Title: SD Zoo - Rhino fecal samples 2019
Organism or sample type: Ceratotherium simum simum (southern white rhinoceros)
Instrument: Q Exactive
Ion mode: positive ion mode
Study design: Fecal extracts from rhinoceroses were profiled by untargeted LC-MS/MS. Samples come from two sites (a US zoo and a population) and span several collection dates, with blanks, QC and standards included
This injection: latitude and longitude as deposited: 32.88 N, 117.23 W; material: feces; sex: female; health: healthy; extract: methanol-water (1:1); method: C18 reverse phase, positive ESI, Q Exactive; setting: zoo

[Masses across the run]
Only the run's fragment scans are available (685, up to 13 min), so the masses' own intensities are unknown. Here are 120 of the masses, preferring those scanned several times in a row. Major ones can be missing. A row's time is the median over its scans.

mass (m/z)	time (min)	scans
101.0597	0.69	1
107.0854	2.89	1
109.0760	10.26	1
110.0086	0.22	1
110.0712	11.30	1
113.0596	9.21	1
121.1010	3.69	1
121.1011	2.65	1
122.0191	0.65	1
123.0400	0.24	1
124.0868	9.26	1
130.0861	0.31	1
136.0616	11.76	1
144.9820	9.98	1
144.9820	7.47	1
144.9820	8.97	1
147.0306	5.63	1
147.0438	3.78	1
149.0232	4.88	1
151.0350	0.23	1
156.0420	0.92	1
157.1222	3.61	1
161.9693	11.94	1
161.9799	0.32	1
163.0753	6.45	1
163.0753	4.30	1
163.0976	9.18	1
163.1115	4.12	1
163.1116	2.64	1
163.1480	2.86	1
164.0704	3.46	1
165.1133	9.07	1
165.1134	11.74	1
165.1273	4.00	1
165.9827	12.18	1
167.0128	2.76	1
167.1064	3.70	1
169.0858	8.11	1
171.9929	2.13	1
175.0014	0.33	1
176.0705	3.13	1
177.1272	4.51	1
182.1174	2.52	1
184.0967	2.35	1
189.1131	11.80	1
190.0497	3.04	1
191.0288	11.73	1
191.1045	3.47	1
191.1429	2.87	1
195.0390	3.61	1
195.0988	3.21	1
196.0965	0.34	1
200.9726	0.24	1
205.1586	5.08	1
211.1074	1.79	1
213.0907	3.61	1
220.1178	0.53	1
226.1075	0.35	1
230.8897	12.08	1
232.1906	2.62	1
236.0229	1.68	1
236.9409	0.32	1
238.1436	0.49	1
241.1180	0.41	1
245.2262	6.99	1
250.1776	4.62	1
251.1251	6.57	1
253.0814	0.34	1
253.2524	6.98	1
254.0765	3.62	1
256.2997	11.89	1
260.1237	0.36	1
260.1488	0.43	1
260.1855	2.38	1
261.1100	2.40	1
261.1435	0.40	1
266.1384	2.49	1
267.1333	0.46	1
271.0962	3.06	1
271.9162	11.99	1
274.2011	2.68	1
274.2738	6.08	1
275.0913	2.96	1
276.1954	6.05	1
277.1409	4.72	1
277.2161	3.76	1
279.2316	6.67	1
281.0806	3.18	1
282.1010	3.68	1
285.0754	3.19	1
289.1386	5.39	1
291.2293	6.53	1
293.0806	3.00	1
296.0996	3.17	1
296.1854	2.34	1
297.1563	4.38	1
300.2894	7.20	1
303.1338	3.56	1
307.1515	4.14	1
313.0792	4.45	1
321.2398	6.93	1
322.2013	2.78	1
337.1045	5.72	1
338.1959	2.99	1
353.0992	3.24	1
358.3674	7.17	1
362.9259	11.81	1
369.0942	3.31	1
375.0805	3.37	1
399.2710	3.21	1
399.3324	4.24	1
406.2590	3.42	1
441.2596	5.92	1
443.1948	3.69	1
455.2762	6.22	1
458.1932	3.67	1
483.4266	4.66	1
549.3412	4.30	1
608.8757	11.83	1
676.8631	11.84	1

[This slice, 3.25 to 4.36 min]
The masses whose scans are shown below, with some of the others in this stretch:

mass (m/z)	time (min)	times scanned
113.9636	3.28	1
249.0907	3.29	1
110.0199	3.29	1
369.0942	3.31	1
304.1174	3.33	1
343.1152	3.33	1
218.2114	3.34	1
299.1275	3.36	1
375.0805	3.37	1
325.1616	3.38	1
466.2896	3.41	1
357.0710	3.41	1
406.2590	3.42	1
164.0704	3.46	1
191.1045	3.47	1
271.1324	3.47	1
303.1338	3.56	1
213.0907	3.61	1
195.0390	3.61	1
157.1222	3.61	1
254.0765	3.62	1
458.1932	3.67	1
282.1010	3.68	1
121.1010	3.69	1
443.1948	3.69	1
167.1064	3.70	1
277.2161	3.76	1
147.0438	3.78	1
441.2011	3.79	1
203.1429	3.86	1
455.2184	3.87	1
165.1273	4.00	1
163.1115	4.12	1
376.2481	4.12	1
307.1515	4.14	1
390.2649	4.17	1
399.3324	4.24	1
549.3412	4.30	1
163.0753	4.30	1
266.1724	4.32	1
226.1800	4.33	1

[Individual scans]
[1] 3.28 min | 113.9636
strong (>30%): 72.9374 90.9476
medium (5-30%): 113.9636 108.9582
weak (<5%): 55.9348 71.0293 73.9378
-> Reads as iron adduct ion (FeC2H4NO+). Estimated probability 0.97.

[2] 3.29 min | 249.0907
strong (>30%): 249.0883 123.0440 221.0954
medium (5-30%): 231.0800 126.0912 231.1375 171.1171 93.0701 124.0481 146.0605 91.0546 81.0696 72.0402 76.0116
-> Neutral losses: H2O to 231.0800, CO to 221.0954. Low-mass fragments fit 171.1171 C13H15+, 126.0912 C7H12NO+, 93.0701 C7H9+, 91.0546 C7H7+, 81.0696 C6H9+. Tentative formulas, best first: C9H17N2O4S+, score 0.19.

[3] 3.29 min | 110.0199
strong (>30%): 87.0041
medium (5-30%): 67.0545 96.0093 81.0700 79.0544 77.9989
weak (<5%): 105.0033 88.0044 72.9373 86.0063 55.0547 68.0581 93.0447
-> Reads as inorganic or metal-containing ion. A better scan would help confirm this. Estimated probability 0.90.

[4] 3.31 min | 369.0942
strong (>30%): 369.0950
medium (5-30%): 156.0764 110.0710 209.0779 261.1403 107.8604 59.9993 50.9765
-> Best ion formula, uncertain: C18H18NaO7+. A better scan would help confirm this.

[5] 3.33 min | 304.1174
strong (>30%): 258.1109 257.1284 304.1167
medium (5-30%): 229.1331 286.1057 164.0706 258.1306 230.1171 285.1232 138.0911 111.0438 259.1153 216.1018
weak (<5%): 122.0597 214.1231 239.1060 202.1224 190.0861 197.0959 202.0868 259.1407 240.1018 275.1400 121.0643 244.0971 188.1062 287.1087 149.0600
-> Neutral losses: CH2O2 to 258.1109, C2H2O3 to 230.1171. Low-mass fragments fit 138.0911 C8H12NO+, 111.0438 C6H7O2+.

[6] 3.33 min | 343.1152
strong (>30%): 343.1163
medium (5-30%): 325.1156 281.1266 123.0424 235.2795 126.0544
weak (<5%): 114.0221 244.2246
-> Best ion formula, uncertain: C17H20NaO6+. Another ion of the same compound would help confirm this.

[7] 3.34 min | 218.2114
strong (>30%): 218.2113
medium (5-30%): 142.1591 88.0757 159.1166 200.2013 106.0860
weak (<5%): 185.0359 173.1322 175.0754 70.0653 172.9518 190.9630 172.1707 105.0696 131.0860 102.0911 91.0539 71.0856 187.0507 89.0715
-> C12H28NO2+; most likely C12H27NO2 as [M+H]+. No structure assigned. Estimated probability 0.81.
Candidates, with the chance of each:
2-[2-hydroxyethyl(octyl)amino]ethanol, CCCCCCCCN(CCO)CCO as [M+H]+ 0.30
Dodecanoic acid, CCCCCCCCCCCC(=O)O as [M+NH4]+ 0.20
Methyl undecanoate, CCCCCCCCCCC(=O)OC as [M+NH4]+ 0.03
other 0.47
Annotated peaks:
70.0653 C4H8N+
71.0856 C5H11+
88.0757 C4H10NO+
102.0911 C5H12NO+
106.0860 C4H12NO2+
142.1591 C9H20N+ (C3H8O2 lost)
200.2013 C12H26NO+ (H2O lost)
218.2113 C12H28NO2+ (precursor)

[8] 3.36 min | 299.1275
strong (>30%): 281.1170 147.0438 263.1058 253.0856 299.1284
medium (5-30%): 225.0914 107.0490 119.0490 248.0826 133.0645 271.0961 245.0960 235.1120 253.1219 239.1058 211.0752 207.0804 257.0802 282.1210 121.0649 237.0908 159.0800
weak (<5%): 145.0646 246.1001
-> [M+H]+ of C18H18O4, probably Enterolactone, O=C1OCC(Cc2cccc(O)c2)C1Cc1cccc(O)c1. Estimated probability 0.74.
Candidates for C18H18O4 [M+H]+, with the chance of each:
Enterolactone, O=C1OCC(Cc2cccc(O)c2)C1Cc1cccc(O)c1 0.74
other 0.26
Annotated peaks:
107.0490 C7H7O+ (piece *Cc1cccc(O)c1)
119.0490 C8H7O+
121.0649 C8H9O+
133.0645 C9H9O+
147.0438 C9H7O2+
159.0800 C11H11O+
207.0804 C15H11O+ (C3H8O3 lost)
211.0752 C14H11O2+ (C4H8O2 lost)
225.0914 C15H13O2+ (C3H6O2 lost)
235.1120 C17H15O+ (CH2O2 + H2O lost)
237.0908 C16H13O2+ (C2H6O2 lost)
239.1058 C16H15O2+ (C2H4O2 lost)
245.0960 C18H13O+ (3 H2O lost)
248.0826 C17H12O2+•
253.0856 C16H13O3+ (C2H6O lost)
253.1219 C17H17O2+ (CH2O2 lost)
257.0802 C15H13O4+ (C3H6 lost)
263.1058 C18H15O2+ (2 H2O lost)
271.0961 C16H15O4+ (C2H4 lost)
281.1170 C18H17O3+ (H2O lost)
299.1284 C18H19O4+ (precursor)

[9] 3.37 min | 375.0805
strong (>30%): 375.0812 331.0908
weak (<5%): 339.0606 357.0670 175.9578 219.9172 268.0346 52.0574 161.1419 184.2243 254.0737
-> Neutral losses: 2 H2O to 339.0606, CO2 to 331.0908. Tentative formulas, best first: C18H16FN2O4S+, score 0.81. The first would be C18H15FN2O4S as [M+H]+. If C18H16FN2O4S+: fragment formulas: 339.0606 C18H12FN2O2S+, 331.0908 C17H16FN2O2S+.

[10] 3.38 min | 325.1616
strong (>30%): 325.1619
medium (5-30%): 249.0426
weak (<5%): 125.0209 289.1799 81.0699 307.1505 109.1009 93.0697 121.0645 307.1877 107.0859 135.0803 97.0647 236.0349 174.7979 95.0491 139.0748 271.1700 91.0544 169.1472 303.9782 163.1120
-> Best ion formula, uncertain: C15H26NaO6+. A better scan would help confirm this. Estimated probability 0.73.
Annotated peaks:
81.0699 C6H9+
91.0544 C7H7+
93.0697 C7H9+
95.0491 C6H7O+
97.0647 C6H9O+
107.0859 C8H11+
109.1009 C8H13+
121.0645 C8H9O+
125.0209 C4H6NaO3+
135.0803 C9H11O+
139.0748 C8H11O2+
163.1120 C11H15O+
307.1505 C15H24NaO5+ (H2O lost)
325.1619 C15H26NaO6+ (precursor)

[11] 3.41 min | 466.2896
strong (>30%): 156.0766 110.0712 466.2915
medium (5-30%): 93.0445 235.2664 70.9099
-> Best ion formula, uncertain: C24H40N3O6+. A better scan would help confirm this. Estimated probability 0.78.
Annotated peaks:
93.0445 C5H5N2+
110.0712 C5H8N3+
156.0766 C6H10N3O2+
466.2915 C24H40N3O6+ (precursor)

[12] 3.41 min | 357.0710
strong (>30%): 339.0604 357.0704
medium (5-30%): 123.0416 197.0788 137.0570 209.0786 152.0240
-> Neutral losses: H2O to 339.0604. Tentative formulas, best first: C14H19ClNaO7+, score 0.53. The first would be C14H19ClO7 as [M+Na]+. If C14H19ClNaO7+: fragment formulas: 339.0604 C14H17ClNaO6+, 209.0786 C9H14NaO4+, 197.0788 C8H14NaO4+, 137.0570 C6H10NaO2+, 123.0416 C5H8NaO2+.

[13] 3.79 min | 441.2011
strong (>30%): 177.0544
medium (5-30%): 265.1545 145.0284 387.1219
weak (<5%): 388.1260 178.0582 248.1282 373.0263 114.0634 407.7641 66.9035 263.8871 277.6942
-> C24H29N2O6+; most likely C24H28N2O6 as [M+H]+. No structure assigned. Estimated probability 0.96. Class: Cinnamic acids and derivatives.
Annotated peaks:
145.0284 C9H5O2+
177.0544 C10H9O3+
265.1545 C14H21N2O3+

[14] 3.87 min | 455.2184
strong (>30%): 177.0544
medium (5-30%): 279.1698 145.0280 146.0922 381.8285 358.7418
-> C25H31N2O6+; most likely C25H30N2O6 as [M+H]+. No structure assigned. Estimated probability 0.97. Class: Cinnamic acids and derivatives.
Candidates for C25H30N2O6 [M+H]+, with the chance of each:
COc1cc(C=CC(=O)NCCCCCNC(=O)C=Cc2ccc(O)c(OC)c2)ccc1O (in silico) 0.21
other 0.79
Annotated peaks:
145.0280 C9H5O2+
177.0544 C10H9O3+
279.1698 C15H23N2O3+

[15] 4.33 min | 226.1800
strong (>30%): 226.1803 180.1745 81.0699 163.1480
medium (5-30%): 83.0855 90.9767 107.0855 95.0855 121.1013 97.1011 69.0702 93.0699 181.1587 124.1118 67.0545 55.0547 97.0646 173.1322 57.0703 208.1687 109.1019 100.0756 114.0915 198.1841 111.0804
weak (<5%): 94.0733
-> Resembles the [M+H-H2O]+ spectrum of FA 13:1;O2 (m/z 227.1642); the precursor differs by +HN -O. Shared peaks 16, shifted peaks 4. Ion formula C13H24NO2+. Suggests O replaced by NH (such as acid to amide). The formula is firmer than the structure.
Annotated peaks:
55.0547 C4H7+
57.0703 C4H9+
67.0545 C5H7+
69.0702 C5H9+
81.0699 C6H9+
83.0855 C6H11+
93.0699 C7H9+
95.0855 C7H11+
97.0646 C6H9O+
97.1011 C7H13+
100.0756 C5H10NO+
107.0855 C8H11+
109.1019 C8H13+
111.0804 C7H11O+
114.0915 C6H12NO+
121.1013 C9H13+
124.1118 C8H14N+
163.1480 C12H19+ (CH5NO2 lost)
180.1745 C12H22N+ (CH2O2 lost)
181.1587 C12H21O+ (CH3NO lost)
226.1803 C13H24NO2+ (precursor)

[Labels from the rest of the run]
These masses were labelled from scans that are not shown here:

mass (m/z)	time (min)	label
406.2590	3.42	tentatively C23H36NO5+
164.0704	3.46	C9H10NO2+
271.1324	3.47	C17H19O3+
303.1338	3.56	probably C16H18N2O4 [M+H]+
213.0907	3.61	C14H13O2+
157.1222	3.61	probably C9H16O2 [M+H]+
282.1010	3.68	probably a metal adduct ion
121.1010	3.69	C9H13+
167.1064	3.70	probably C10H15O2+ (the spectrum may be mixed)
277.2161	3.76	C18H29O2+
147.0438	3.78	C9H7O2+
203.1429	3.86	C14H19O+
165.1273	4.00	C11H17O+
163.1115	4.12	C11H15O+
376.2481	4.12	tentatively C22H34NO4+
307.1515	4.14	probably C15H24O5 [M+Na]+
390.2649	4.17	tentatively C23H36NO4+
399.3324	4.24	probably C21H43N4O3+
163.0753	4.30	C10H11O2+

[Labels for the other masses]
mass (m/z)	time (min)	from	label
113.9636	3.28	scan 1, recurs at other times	probably an iron adduct ion (perhaps background, or a peak's tail)
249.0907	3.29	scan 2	no label
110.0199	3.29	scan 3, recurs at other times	probably an inorganic or metal-containing ion (perhaps background, or a peak's tail)
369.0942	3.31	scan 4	tentatively C18H18NaO7+
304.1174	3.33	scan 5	no label
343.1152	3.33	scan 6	tentatively C17H20NaO6+
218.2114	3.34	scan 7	probably C12H27NO2 [M+H]+
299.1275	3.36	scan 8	likely Enterolactone, C18H18O4 [M+H]+
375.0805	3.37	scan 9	no label
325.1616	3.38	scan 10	tentatively C15H26NaO6+
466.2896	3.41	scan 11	tentatively C24H40N3O6+
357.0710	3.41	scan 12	no label
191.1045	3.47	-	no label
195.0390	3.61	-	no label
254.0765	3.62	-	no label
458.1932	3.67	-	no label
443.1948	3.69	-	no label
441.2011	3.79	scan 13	probably C24H28N2O6 [M+H]+
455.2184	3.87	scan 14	probably C25H30N2O6 [M+H]+
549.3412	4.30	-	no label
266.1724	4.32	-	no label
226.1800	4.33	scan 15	C13H24NO2+